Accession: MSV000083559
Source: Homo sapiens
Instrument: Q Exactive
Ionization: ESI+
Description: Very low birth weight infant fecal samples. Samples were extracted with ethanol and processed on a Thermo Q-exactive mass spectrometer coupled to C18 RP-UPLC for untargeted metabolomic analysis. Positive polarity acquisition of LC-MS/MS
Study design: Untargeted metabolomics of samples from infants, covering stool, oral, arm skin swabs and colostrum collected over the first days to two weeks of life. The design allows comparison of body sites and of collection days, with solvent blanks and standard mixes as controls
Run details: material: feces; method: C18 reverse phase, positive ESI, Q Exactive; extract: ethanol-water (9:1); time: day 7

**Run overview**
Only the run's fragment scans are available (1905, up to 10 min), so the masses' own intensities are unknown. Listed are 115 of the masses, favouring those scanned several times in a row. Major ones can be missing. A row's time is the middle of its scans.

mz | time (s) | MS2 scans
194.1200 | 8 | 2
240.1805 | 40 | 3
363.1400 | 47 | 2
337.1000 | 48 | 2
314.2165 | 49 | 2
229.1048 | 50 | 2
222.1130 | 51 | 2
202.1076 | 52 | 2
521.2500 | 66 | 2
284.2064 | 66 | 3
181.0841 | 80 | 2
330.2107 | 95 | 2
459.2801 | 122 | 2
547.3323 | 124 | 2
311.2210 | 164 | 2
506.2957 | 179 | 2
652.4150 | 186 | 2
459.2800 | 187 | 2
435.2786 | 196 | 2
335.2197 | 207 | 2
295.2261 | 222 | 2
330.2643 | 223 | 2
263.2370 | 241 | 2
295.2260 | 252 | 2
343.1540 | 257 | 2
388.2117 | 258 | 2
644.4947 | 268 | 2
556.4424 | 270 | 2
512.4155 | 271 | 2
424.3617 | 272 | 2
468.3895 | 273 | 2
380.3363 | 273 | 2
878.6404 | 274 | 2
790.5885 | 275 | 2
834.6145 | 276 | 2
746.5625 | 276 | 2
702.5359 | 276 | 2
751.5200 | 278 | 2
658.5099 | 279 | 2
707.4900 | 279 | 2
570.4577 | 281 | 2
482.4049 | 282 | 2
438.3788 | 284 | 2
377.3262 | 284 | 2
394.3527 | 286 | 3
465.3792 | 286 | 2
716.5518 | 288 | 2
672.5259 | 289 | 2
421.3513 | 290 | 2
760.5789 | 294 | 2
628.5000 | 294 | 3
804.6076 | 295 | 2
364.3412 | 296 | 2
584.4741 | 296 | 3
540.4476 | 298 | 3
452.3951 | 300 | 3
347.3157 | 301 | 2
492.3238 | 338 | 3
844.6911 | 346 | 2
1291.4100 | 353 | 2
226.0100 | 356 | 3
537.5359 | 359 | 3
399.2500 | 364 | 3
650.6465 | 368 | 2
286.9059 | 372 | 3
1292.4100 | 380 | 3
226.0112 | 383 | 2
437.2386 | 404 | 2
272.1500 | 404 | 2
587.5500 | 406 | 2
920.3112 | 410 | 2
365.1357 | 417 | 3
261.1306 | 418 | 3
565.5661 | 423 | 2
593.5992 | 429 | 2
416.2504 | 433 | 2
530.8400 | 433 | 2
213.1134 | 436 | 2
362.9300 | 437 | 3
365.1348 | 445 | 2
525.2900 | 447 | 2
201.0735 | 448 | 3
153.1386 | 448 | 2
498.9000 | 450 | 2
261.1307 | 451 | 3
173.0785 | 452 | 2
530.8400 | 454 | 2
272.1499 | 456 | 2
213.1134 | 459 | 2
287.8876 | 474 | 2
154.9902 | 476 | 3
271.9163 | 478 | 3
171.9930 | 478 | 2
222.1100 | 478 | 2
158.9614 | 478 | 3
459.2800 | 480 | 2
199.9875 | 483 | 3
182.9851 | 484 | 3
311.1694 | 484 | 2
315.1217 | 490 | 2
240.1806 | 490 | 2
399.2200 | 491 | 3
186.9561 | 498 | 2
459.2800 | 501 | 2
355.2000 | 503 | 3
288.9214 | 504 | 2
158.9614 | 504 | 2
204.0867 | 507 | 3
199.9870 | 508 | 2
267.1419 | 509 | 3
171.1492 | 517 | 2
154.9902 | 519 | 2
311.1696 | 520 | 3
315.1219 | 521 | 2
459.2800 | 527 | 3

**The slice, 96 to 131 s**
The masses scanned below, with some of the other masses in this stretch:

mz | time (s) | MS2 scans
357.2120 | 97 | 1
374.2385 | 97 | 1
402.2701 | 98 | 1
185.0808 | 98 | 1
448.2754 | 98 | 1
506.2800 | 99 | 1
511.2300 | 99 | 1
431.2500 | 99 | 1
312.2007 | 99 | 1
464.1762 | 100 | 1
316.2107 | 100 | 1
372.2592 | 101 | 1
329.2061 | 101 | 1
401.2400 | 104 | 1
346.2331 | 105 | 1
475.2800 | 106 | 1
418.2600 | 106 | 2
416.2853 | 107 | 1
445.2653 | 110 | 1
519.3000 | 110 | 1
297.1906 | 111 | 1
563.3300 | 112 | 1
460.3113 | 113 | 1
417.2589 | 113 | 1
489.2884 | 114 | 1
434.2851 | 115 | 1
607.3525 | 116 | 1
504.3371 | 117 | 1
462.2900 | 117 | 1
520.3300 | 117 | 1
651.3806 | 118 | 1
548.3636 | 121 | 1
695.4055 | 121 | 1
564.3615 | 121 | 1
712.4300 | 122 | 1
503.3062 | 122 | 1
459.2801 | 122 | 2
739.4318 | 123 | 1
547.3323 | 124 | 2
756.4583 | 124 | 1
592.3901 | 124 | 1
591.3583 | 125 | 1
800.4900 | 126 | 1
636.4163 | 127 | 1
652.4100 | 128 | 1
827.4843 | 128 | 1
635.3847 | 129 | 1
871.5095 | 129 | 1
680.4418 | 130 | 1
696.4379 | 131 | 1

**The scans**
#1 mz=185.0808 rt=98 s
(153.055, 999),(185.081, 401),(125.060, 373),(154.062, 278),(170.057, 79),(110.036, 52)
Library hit: 3,4,5-Trimethoxyphenol; C9H12O4; [M+H]+; COc1cc(O)cc(OC)c1OC. Stereochemistry is not determined.
Peaks: 185.081 C9H13O4+ precursor; 154.062 C8H10O3+•; 153.055 C8H9O3+ loss of CH4O; 125.060 C7H9O2+ loss of C2H4O2

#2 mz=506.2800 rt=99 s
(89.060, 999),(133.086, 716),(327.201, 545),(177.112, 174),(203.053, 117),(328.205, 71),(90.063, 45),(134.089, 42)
Likely formula C20H40O13 ([M+NH4]+, ion C20H44NO13+).
Peaks: 327.201 C14H31O8+ loss of C6H13NO5; 177.112 C8H17O4+; 89.060 C4H9O2+
Ranked candidates for C20H40O13 [M+NH4]+: 0.20 OCCOCCOCCOCCOCCOCCOCCOC1OC(CO)C(O)C(O)C1O (in silico); 0.80 something else

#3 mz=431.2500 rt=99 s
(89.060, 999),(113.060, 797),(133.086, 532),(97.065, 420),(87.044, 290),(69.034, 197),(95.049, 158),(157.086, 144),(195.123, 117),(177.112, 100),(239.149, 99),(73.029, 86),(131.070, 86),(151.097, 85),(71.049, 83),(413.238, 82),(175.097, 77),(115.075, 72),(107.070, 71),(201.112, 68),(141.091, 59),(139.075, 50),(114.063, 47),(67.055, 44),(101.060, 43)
Low-mass fragments fit 107.070 C4H11O3+, 89.060 C4H9O2+, 87.044 C4H7O2+, 73.029 C3H5O2+, 71.049 C4H7O+, 69.034 C4H5O+. Commonly read as 89.060 (polyethylene glycol unit), though other structures fit. Formula candidates: C19H35N4O7+, score 0.38. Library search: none.

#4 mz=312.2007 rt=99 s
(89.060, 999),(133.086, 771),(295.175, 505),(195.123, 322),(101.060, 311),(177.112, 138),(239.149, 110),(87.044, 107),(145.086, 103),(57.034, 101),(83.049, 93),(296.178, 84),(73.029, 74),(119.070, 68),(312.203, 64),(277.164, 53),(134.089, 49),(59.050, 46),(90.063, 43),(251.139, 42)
Likely formula C13H26O7 ([M+NH4]+, ion C13H30NO7+).
Peaks: 312.203 C13H30NO7+ precursor; 295.175 C13H27O7+ loss of NH3; 277.164 C13H25O6+ loss of H2O + NH3; 239.149 C10H23O6+ loss of C3H7NO; 195.123 C8H19O5+ loss of C5H11NO2; 177.112 C8H17O4+ loss of C5H13NO3; 145.086 C7H13O3+; 119.070 C5H11O3+ loss of C8H19NO4; 101.060 C5H9O2+; 89.060 C4H9O2+; 87.044 C4H7O2+; 83.049 C5H7O+; 73.029 C3H5O2+; 59.050 C3H7O+; 57.034 C3H5O+
Ranked candidates for C13H26O7 [M+NH4]+: 0.41 CCOC(=O)CCOCCOCCOCCOCCO; 0.05 1,4,7,10,13,16-hexaoxacyclooctadec-2-ylmethanol, OCC1COCCOCCOCCOCCOCCO1; 0.03 O=CCCOCCOCCOCCOCCOCCO (in silico); 0.51 something else

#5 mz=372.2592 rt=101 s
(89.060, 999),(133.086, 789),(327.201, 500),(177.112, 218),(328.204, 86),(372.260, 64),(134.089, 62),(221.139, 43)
Likely formula C16H34O8 ([M+NH4]+, ion C16H38NO8+).
Peaks: 372.260 C16H38NO8+ precursor; 327.201 C14H31O8+ loss of C2H7N; 177.112 C8H17O4+; 89.060 C4H9O2+
Ranked candidates for C16H34O8 [M+NH4]+: 0.20 CCOCCOCCOCCOCCOCCOCCOCCO; 0.80 something else

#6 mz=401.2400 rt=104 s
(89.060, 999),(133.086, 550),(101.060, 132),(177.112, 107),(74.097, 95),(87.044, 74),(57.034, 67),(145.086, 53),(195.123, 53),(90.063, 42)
Likely formula C17H36O10 ([M+H]+, ion C17H37O10+).
Peaks: 195.123 C8H19O5+; 177.112 C8H17O4+; 145.086 C7H13O3+; 101.060 C5H9O2+; 89.060 C4H9O2+; 87.044 C4H7O2+; 57.034 C3H5O+
Ranked candidates for C17H36O10 [M+H]+: 0.08 OCCOCCOCCOCCOCC(O)COCCOCCOCCO (in silico); 0.03 OCCOCCOCCOCCOCC(CO)OCCOCCOCCO (in silico); 0.89 something else

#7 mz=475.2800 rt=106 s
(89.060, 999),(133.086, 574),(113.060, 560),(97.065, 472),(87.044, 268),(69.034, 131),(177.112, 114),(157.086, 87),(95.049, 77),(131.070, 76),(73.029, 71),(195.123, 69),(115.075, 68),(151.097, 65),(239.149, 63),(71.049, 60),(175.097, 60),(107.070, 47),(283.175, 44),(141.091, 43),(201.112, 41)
Low-mass fragments fit 89.060 C4H9O2+, 87.044 C4H7O2+, 73.029 C3H5O2+, 71.049 C4H7O+, 69.034 C4H5O+. Commonly read as 89.060 (polyethylene glycol unit), though other structures fit. Formula candidates: C26H39N2O6+, score 0.22; C24H44O7P+, score 0.15. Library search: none.

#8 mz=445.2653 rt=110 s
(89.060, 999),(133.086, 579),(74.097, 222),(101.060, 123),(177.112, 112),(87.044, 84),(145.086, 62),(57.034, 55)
Likely formula C19H40O11 ([M+H]+, ion C19H41O11+).
Peaks: 177.112 C8H17O4+; 145.086 C7H13O3+; 101.060 C5H9O2+; 89.060 C4H9O2+; 87.044 C4H7O2+; 57.034 C3H5O+

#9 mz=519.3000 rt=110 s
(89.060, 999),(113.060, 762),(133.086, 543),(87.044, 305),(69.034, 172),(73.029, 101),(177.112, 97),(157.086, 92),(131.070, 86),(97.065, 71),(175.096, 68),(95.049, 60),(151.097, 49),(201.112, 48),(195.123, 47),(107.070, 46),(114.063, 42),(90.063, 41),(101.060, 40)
Low-mass fragments fit 89.060 C4H9O2+, 87.044 C4H7O2+, 73.029 C3H5O2+, 69.034 C4H5O+. Commonly read as 89.060 (polyethylene glycol unit), though other structures fit. Formula candidates: C22H47O13+, score 0.09. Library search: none.

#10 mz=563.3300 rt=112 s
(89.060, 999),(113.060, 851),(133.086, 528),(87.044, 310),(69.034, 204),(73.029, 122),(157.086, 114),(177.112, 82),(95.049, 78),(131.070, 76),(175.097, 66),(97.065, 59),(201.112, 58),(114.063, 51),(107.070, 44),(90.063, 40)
Low-mass fragments fit 89.060 C4H9O2+, 87.044 C4H7O2+, 73.029 C3H5O2+, 69.034 C4H5O+. Commonly read as 89.060 (polyethylene glycol unit), though other structures fit. Formula: undetermined. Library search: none. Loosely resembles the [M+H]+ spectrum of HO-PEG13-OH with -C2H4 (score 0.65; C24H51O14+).

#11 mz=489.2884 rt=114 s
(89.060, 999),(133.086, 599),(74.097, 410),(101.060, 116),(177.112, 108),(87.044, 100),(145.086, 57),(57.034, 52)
Ion formula C21H45O12+; adduct and structure open.
Peaks: 177.112 C8H17O4+; 145.086 C7H13O3+; 101.060 C5H9O2+; 89.060 C4H9O2+; 87.044 C4H7O2+; 57.034 C3H5O+

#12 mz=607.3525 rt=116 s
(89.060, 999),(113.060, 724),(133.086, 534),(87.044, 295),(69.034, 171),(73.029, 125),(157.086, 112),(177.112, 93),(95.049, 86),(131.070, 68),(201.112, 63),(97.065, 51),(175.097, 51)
Tentative composition C26H55O15+.
Peaks: 201.112 C10H17O4+; 177.112 C8H17O4+; 175.097 C8H15O4+; 157.086 C8H13O3+; 131.070 C6H11O3+; 113.060 C6H9O2+; 97.065 C6H9O+; 95.049 C6H7O+; 89.060 C4H9O2+; 87.044 C4H7O2+; 73.029 C3H5O2+; 69.034 C4H5O+

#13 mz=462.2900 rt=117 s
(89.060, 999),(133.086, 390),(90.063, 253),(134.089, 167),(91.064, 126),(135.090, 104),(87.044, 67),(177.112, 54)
Likely formula C19H40O11 ([M+NH4]+, ion C19H44NO11+).
Peaks: 177.112 C8H17O4+; 89.060 C4H9O2+; 87.044 C4H7O2+
Ranked candidates for C19H40O11 [M+NH4]+: 0.41 COC(O)COCCOCCOCCOCCOCCOCCOCCOCCO; 0.14 OCCOCCOCCOCCOCCOCCOCCOCCOCCOCO; 0.45 something else

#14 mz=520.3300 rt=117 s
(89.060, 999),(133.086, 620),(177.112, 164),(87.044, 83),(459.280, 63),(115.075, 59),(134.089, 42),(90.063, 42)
[M+NH4]+, C22H46O12, O(CCOCCOCCOCCO)CCOCCOCCOCCOCCOCCOCCO, undecaethylene glycol [level 2] Stereochemistry is not determined.
Peaks: 177.112 C8H17O4+; 89.060 C4H9O2+; 87.044 C4H7O2+

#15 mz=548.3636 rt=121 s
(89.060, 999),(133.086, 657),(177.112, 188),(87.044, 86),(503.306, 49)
Likely formula C24H50O12 ([M+NH4]+, ion C24H54NO12+).
Peaks: 503.306 C22H47O12+ loss of C2H7N; 177.112 C8H17O4+; 89.060 C4H9O2+; 87.044 C4H7O2+
Ranked candidates for C24H50O12 [M+NH4]+: 0.13 CCOCCOCCOCCOCCOCCOCCOCCOCCOCCOCCOCCO (in silico); 0.87 something else

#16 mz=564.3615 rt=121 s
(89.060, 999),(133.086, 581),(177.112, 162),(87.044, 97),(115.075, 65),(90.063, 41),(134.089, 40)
Formula C24H50O13, ion [M+NH4]+. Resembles dodecaethylene glycol (O(CCO)CCOCCOCCOCCOCCOCCOCCOCCOCCOCCOCCO) but not peak for peak; possibly an isomer.
Peaks: 177.112 C8H17O4+; 89.060 C4H9O2+; 87.044 C4H7O2+

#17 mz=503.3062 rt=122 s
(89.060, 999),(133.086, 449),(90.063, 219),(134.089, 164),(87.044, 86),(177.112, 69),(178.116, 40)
Putatively undecaethylene glycol (C22H46O12, [M+H]+): OCCOCCOCCOCCOCCOCCOCCOCCOCCOCCOCCO Isomers are not excluded.
Peaks: 177.112 C8H17O4+; 89.060 C4H9O2+; 87.044 C4H7O2+

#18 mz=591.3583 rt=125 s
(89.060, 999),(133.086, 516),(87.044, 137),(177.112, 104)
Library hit: HO-PEG13-OH; C26H54O14; [M+H]+; OCCOCCOCCOCCOCCOCCOCCOCCOCCOCCOCCOCCOCCO. Regioisomers cannot be ruled out by MS2.
Peaks: 177.112 C8H17O4+; 89.060 C4H9O2+; 87.044 C4H7O2+

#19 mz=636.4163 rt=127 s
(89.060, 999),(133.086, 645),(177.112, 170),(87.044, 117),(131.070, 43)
Likely formula C28H58O14 ([M+NH4]+, ion C28H62NO14+).
Peaks: 177.112 C8H17O4+; 131.070 C6H11O3+; 89.060 C4H9O2+; 87.044 C4H7O2+
Ranked candidates for C28H58O14 [M+NH4]+: 0.19 CCOCCOCCOCCOCCOCCOCCOCCOCCOCCOCCOCCOCCOCCO; 0.13 OCCOCCOCCOCCOCCOCCOCCCCOCCOCCOCCOCCOCCOCCO (in silico); 0.68 something else

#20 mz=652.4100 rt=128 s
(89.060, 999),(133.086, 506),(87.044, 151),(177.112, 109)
Tentative: HO-PEG14-OH (C28H58O15, [M+NH4]+), OCCOCCOCCOCCOCCOCCOCCOCCOCCOCCOCCOCCOCCOCCO, or a close isomer.
Peaks: 177.112 C8H17O4+; 89.060 C4H9O2+; 87.044 C4H7O2+

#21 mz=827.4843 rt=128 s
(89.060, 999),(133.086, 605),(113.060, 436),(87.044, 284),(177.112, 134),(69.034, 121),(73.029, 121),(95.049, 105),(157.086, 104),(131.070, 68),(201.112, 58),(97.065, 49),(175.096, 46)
Low-mass fragments fit 89.060 C4H9O2+, 87.044 C4H7O2+, 73.029 C3H5O2+, 69.034 C4H5O+. Commonly read as 89.060 (polyethylene glycol unit), though other structures fit. Formula: undetermined. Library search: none.

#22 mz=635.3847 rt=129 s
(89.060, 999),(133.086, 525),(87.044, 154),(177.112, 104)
Comes out with scan 20, and the two masses fit one molecule, C28H58O15, as [M+NH4]+ there and [M+H]+ here. [M+H]+ of C28H58O15, probably HO-PEG14-OH, OCCOCCOCCOCCOCCOCCOCCOCCOCCOCCOCCOCCOCCOCCO. Likely class: Organooxygen compounds.
Peaks: 177.112 C8H17O4+; 89.060 C4H9O2+; 87.044 C4H7O2+
Ranked candidates for C28H58O15 [M+H]+: 0.83 HO-PEG14-OH, OCCOCCOCCOCCOCCOCCOCCOCCOCCOCCOCCOCCOCCOCCO; 0.17 something else

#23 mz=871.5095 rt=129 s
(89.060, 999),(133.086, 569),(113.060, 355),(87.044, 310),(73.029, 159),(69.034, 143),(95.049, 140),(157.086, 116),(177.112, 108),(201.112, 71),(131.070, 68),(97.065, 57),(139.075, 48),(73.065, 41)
Low-mass fragments fit 89.060 C4H9O2+, 87.044 C4H7O2+, 73.029 C3H5O2+, 69.034 C4H5O+. Commonly read as 89.060 (polyethylene glycol unit), though other structures fit. Formula: undetermined. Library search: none.

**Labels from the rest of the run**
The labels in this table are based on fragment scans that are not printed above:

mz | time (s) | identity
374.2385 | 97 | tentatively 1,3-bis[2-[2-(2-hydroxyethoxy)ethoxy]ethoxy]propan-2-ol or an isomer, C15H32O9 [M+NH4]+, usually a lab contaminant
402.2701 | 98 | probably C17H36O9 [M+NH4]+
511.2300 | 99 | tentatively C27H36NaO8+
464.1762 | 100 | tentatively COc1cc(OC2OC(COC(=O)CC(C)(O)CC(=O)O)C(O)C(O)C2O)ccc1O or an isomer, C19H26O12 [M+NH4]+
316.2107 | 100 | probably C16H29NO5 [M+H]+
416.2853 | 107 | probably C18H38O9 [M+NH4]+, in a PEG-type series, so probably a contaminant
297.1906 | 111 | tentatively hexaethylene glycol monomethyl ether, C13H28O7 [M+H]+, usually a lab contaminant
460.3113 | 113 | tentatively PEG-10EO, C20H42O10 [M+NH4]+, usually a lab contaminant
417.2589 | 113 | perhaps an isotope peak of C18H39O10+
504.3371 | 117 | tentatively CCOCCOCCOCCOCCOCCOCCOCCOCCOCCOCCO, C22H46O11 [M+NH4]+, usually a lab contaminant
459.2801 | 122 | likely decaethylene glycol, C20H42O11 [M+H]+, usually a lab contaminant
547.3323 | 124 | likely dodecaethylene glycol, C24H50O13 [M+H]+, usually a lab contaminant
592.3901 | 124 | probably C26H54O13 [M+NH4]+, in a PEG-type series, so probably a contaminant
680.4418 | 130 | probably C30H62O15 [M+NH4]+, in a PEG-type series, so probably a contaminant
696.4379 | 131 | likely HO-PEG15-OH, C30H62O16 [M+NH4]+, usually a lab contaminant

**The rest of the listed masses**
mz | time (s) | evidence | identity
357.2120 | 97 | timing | probably [M+H]+ of the molecule that gives 374.2385 (C15H32O9), usually a lab contaminant
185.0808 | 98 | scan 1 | putatively 3,4,5-Trimethoxyphenol, C9H12O4 [M+H]+
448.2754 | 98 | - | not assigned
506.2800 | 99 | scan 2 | probably C20H40O13 [M+NH4]+
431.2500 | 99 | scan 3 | not assigned
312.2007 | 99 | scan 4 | probably C13H26O7 [M+NH4]+
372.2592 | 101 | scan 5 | probably C16H34O8 [M+NH4]+, in a PEG-type series, so probably a contaminant
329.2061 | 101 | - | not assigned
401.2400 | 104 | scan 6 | probably C17H36O10 [M+H]+, in a PEG-type series, so probably a contaminant
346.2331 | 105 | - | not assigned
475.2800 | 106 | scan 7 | not assigned
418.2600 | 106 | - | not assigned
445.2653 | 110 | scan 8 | probably C19H40O11 [M+H]+, in a PEG-type series, so probably a contaminant
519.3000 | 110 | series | probably an ethoxylated polymer, in a series with steps of C2H4O
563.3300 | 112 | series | probably an ethoxylated polymer, in a series with steps of C2H4O
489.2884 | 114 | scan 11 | C21H45O12+, in a PEG-type series, so probably a contaminant
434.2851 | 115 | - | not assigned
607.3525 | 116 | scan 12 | tentatively C26H55O15+, in a PEG-type series, so probably a contaminant
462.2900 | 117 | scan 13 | probably C19H40O11 [M+NH4]+
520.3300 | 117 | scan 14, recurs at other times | putatively undecaethylene glycol, C22H46O12 [M+NH4]+, usually a lab contaminant (perhaps background, or a peak's tail)
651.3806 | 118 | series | probably an ethoxylated polymer, in a series with steps of C2H4O
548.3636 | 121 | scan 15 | probably C24H50O12 [M+NH4]+, in a PEG-type series, so probably a contaminant
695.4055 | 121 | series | probably an ethoxylated polymer, in a series with steps of C2H4O
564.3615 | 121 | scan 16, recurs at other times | tentatively dodecaethylene glycol or an isomer, C24H50O13 [M+NH4]+, usually a lab contaminant (perhaps background, or a peak's tail)
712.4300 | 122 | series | probably an ethoxylated polymer, in a series with steps of C2H4O
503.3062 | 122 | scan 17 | putatively undecaethylene glycol, C22H46O12 [M+H]+, usually a lab contaminant
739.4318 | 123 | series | probably an ethoxylated polymer, in a series with steps of C2H4O
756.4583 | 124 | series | probably an ethoxylated polymer, in a series with steps of C2H4O
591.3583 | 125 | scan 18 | putatively HO-PEG13-OH, C26H54O14 [M+H]+, usually a lab contaminant
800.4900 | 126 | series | probably an ethoxylated polymer, in a series with steps of C2H4O
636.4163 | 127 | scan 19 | probably C28H58O14 [M+NH4]+, in a PEG-type series, so probably a contaminant
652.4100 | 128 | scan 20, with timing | probably [M+NH4]+ of the molecule that gives 635.3847 (likely HO-PEG14-OH), usually a lab contaminant
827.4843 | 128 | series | probably an ethoxylated polymer, in a series with steps of C2H4O
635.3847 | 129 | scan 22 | likely HO-PEG14-OH, C28H58O15 [M+H]+, usually a lab contaminant
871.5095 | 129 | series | probably an ethoxylated polymer, in a series with steps of C2H4O

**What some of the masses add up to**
- At 97 s, 2 masses probably come from one molecule, tentatively 1,3-bis[2-[2-(2-hydroxyethoxy)ethoxy]ethoxy]propan-2-ol or an isomer (C15H32O9), usually a lab contaminant: 374.2385 [M+NH4]+ and 357.2120 [M+H]+.
- At 129 s, 2 masses probably come from one molecule, likely HO-PEG14-OH (C28H58O15), usually a lab contaminant: 635.3847 [M+H]+ and 652.4100 [M+NH4]+.